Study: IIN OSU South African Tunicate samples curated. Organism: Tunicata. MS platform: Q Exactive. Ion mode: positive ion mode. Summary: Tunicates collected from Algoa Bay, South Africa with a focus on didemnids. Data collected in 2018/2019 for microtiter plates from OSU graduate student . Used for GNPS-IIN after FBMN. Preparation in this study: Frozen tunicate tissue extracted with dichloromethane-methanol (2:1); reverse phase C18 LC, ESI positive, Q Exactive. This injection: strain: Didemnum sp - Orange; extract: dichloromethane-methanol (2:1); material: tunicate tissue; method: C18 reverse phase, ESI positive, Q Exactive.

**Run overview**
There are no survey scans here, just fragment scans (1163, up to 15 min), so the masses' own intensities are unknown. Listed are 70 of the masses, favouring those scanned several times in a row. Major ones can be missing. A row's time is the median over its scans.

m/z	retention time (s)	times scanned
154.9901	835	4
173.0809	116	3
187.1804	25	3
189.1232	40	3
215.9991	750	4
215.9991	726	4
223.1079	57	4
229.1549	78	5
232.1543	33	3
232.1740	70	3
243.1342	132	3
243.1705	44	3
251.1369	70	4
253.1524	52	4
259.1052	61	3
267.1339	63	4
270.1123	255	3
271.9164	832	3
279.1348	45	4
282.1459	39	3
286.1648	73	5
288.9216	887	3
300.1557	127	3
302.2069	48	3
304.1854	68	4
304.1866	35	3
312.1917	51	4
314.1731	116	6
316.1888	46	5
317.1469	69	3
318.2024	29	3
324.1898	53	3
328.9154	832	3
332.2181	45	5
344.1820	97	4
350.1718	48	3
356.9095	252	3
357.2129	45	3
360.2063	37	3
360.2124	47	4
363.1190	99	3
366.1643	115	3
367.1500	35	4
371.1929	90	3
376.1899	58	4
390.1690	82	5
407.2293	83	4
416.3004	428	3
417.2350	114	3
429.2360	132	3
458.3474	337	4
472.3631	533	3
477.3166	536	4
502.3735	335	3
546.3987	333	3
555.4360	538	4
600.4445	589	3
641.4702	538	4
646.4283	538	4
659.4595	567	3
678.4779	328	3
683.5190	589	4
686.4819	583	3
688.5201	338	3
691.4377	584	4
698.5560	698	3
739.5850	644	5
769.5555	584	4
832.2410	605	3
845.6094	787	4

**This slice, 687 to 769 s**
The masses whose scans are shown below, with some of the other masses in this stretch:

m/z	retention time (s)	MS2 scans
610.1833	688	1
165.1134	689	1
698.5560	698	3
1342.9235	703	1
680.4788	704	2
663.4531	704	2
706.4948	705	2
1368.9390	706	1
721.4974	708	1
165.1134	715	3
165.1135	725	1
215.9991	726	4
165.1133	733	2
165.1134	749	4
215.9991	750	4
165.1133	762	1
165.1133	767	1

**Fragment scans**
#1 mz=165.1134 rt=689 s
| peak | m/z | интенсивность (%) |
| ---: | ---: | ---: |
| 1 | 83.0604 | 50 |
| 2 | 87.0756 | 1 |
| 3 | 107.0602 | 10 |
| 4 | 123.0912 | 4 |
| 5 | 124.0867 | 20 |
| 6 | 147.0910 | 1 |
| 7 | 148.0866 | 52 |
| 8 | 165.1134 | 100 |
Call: Ion formula C8H13N4+; adduct and structure open.
Peaks:
83.0604 C4H7N2+ (C4H6N2 lost)
107.0602 C6H7N2+ (C2H6N2 lost)
123.0912 C7H11N2+ (CH2N2 lost)
124.0867 C6H10N3+ (C2H3N lost)
148.0866 C8H10N3+ (NH3 lost)
165.1134 precursor

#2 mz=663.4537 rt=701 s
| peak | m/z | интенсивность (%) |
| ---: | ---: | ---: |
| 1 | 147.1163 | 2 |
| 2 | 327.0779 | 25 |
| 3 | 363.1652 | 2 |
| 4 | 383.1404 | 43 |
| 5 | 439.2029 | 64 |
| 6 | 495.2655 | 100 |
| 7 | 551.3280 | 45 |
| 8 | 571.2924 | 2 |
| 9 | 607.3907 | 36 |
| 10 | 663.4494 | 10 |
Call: [M+H]+, C42H63O4P, CC(C)(C)c1ccc(OP(=O)(Oc2ccc(C(C)(C)C)cc2C(C)(C)C)Oc2ccc(C(C)(C)C)cc2C(C)(C)C)c(C(C)(C)C)c1, Tris(2,4-di-tert-butylphenyl)phosphate [level 2]. (Organic acids and derivatives / Organic phosphoric acids and derivatives).
Peaks:
383.1404 C22H24O4P+
439.2029 C26H32O4P+
495.2655 C30H40O4P+
551.3280 C34H48O4P+
607.3907 C38H56O4P+ (C4H8 lost)
663.4494 precursor

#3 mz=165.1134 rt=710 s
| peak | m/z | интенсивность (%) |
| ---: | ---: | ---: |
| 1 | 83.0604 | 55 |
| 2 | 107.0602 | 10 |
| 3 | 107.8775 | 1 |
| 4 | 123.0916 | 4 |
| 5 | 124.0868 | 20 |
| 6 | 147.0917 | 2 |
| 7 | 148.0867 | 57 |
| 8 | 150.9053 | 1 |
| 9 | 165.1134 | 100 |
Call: Ion formula C8H13N4+; adduct and structure open.
Peaks:
83.0604 C4H7N2+ (C4H6N2 lost)
107.0602 C6H7N2+ (C2H6N2 lost)
123.0916 C7H11N2+ (CH2N2 lost)
124.0868 C6H10N3+ (C2H3N lost)
148.0867 C8H10N3+ (NH3 lost)
165.1134 precursor

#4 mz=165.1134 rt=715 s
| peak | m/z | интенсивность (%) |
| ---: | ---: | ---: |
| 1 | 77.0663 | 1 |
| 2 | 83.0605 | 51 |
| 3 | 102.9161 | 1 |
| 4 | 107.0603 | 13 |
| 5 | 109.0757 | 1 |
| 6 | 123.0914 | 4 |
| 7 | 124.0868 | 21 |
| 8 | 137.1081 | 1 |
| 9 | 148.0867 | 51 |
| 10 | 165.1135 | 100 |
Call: Ion formula C8H13N4+; adduct and structure open.
Peaks:
83.0605 C4H7N2+ (C4H6N2 lost)
107.0603 C6H7N2+ (C2H6N2 lost)
123.0914 C7H11N2+ (CH2N2 lost)
124.0868 C6H10N3+ (C2H3N lost)
148.0867 C8H10N3+ (NH3 lost)
165.1135 precursor

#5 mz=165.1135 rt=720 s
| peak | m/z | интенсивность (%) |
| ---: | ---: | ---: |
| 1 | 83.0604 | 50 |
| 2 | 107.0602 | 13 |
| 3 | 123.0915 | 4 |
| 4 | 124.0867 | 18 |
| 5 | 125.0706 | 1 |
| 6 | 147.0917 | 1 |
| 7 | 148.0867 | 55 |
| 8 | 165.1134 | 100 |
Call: Ion formula C8H13N4+; adduct and structure open.
Peaks:
83.0604 C4H7N2+ (C4H6N2 lost)
107.0602 C6H7N2+ (C2H6N2 lost)
123.0915 C7H11N2+ (CH2N2 lost)
124.0867 C6H10N3+ (C2H3N lost)
148.0867 C8H10N3+ (NH3 lost)
165.1134 precursor

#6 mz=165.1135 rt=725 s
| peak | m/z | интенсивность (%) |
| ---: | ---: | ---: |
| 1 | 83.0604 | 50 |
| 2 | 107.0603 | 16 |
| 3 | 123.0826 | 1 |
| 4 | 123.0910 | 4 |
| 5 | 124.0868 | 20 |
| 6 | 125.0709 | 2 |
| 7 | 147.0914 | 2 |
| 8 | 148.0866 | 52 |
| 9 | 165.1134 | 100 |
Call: Ion formula C8H13N4+; adduct and structure open.
Peaks:
83.0604 C4H7N2+ (C4H6N2 lost)
107.0603 C6H7N2+ (C2H6N2 lost)
123.0910 C7H11N2+ (CH2N2 lost)
124.0868 C6H10N3+ (C2H3N lost)
148.0866 C8H10N3+ (NH3 lost)
165.1134 precursor

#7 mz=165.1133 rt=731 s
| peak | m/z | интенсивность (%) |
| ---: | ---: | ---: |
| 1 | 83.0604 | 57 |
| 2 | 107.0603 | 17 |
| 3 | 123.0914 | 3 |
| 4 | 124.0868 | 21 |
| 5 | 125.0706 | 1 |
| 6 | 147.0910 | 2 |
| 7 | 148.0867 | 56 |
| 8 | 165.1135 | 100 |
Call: Ion formula C8H13N4+; adduct and structure open.
Peaks:
83.0604 C4H7N2+ (C4H6N2 lost)
107.0603 C6H7N2+ (C2H6N2 lost)
123.0914 C7H11N2+ (CH2N2 lost)
124.0868 C6H10N3+ (C2H3N lost)
148.0867 C8H10N3+ (NH3 lost)
165.1135 precursor

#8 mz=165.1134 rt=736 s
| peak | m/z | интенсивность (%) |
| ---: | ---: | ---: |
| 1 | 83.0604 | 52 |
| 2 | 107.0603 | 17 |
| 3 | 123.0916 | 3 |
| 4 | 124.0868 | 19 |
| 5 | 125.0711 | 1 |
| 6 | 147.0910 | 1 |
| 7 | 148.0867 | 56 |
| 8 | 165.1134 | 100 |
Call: Ion formula C8H13N4+; adduct and structure open.
Peaks:
83.0604 C4H7N2+ (C4H6N2 lost)
107.0603 C6H7N2+ (C2H6N2 lost)
123.0916 C7H11N2+ (CH2N2 lost)
124.0868 C6H10N3+ (C2H3N lost)
148.0867 C8H10N3+ (NH3 lost)
165.1134 precursor

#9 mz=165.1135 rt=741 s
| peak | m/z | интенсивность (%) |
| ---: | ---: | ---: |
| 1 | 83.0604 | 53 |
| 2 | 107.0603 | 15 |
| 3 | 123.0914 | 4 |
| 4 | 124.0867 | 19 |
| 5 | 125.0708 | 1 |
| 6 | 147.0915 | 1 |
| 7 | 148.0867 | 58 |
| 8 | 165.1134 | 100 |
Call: Ion formula C8H13N4+; adduct and structure open.
Peaks:
83.0604 C4H7N2+ (C4H6N2 lost)
107.0603 C6H7N2+ (C2H6N2 lost)
123.0914 C7H11N2+ (CH2N2 lost)
124.0867 C6H10N3+ (C2H3N lost)
148.0867 C8H10N3+ (NH3 lost)
165.1134 precursor

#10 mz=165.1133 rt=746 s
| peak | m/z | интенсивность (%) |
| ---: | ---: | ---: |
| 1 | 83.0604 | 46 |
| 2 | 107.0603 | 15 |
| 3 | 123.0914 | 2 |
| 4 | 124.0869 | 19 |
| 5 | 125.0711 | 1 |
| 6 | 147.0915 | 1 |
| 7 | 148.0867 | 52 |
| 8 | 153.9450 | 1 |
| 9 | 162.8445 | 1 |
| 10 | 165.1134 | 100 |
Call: Ion formula C8H13N4+; adduct and structure open.
Peaks:
83.0604 C4H7N2+ (C4H6N2 lost)
107.0603 C6H7N2+ (C2H6N2 lost)
123.0914 C7H11N2+ (CH2N2 lost)
124.0869 C6H10N3+ (C2H3N lost)
148.0867 C8H10N3+ (NH3 lost)
165.1134 precursor

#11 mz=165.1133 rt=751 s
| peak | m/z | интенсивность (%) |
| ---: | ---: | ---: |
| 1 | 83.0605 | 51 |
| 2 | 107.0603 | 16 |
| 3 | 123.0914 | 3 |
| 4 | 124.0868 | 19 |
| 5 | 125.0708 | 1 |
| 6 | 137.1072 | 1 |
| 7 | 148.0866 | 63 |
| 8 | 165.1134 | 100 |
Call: Ion formula C8H13N4+; adduct and structure open.
Peaks:
83.0605 C4H7N2+ (C4H6N2 lost)
107.0603 C6H7N2+ (C2H6N2 lost)
123.0914 C7H11N2+ (CH2N2 lost)
124.0868 C6H10N3+ (C2H3N lost)
148.0866 C8H10N3+ (NH3 lost)
165.1134 precursor

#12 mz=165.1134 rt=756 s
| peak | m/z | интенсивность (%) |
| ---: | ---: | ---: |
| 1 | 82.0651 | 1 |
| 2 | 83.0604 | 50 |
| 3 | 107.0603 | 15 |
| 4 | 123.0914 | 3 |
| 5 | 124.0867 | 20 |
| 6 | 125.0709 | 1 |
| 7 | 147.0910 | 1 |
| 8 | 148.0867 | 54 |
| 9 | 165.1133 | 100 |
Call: Ion formula C8H13N4+; adduct and structure open.
Peaks:
83.0604 C4H7N2+ (C4H6N2 lost)
107.0603 C6H7N2+ (C2H6N2 lost)
123.0914 C7H11N2+ (CH2N2 lost)
124.0867 C6H10N3+ (C2H3N lost)
148.0867 C8H10N3+ (NH3 lost)
165.1133 precursor

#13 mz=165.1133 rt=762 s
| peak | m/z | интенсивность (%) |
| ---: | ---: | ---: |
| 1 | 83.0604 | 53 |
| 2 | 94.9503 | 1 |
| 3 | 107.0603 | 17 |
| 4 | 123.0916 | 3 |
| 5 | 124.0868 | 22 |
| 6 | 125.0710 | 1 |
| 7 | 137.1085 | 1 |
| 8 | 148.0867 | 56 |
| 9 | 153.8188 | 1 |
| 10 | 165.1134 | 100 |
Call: Ion formula C8H13N4+; adduct and structure open.
Peaks:
83.0604 C4H7N2+ (C4H6N2 lost)
107.0603 C6H7N2+ (C2H6N2 lost)
123.0916 C7H11N2+ (CH2N2 lost)
124.0868 C6H10N3+ (C2H3N lost)
148.0867 C8H10N3+ (NH3 lost)
165.1134 precursor

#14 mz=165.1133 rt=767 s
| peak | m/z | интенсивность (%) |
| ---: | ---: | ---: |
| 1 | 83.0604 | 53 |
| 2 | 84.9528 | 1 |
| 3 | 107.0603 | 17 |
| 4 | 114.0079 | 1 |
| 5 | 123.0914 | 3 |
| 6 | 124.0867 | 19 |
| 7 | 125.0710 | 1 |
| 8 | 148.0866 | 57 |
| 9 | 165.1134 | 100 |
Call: Ion formula C8H13N4+; adduct and structure open.
Peaks:
83.0604 C4H7N2+ (C4H6N2 lost)
107.0603 C6H7N2+ (C2H6N2 lost)
123.0914 C7H11N2+ (CH2N2 lost)
124.0867 C6H10N3+ (C2H3N lost)
148.0866 C8H10N3+ (NH3 lost)
165.1134 precursor

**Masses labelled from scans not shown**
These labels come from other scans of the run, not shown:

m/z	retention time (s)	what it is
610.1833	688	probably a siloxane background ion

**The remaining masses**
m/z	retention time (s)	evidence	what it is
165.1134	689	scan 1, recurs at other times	C8H13N4+ (perhaps background, or a peak's tail)
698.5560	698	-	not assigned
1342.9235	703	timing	probably [2M+NH4]+ of the molecule that gives 663.4531 (putatively Tris(2,4-di-tert-butylphenyl)phosphate), usually a lab contaminant
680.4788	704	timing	probably [M+NH4]+ of the molecule that gives 663.4531 (putatively Tris(2,4-di-tert-butylphenyl)phosphate), usually a lab contaminant
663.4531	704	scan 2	putatively Tris(2,4-di-tert-butylphenyl)phosphate, C42H63O4P [M+H]+, usually a lab contaminant
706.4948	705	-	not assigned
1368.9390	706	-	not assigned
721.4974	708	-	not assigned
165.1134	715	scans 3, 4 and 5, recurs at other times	C8H13N4+ (perhaps background, or a peak's tail)
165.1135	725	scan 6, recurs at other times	C8H13N4+ (perhaps background, or a peak's tail)
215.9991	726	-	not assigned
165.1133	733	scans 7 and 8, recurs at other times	C8H13N4+ (perhaps background, or a peak's tail)
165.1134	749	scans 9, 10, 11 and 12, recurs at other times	C8H13N4+ (perhaps background, or a peak's tail)
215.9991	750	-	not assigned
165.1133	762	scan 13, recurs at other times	C8H13N4+ (perhaps background, or a peak's tail)
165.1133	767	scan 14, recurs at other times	C8H13N4+ (perhaps background, or a peak's tail)

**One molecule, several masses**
- At 704 s, 3 masses probably come from one molecule, putatively Tris(2,4-di-tert-butylphenyl)phosphate (C42H63O4P), usually a lab contaminant: 663.4531 [M+H]+, 680.4788 [M+NH4]+ and 1342.9235 [2M+NH4]+.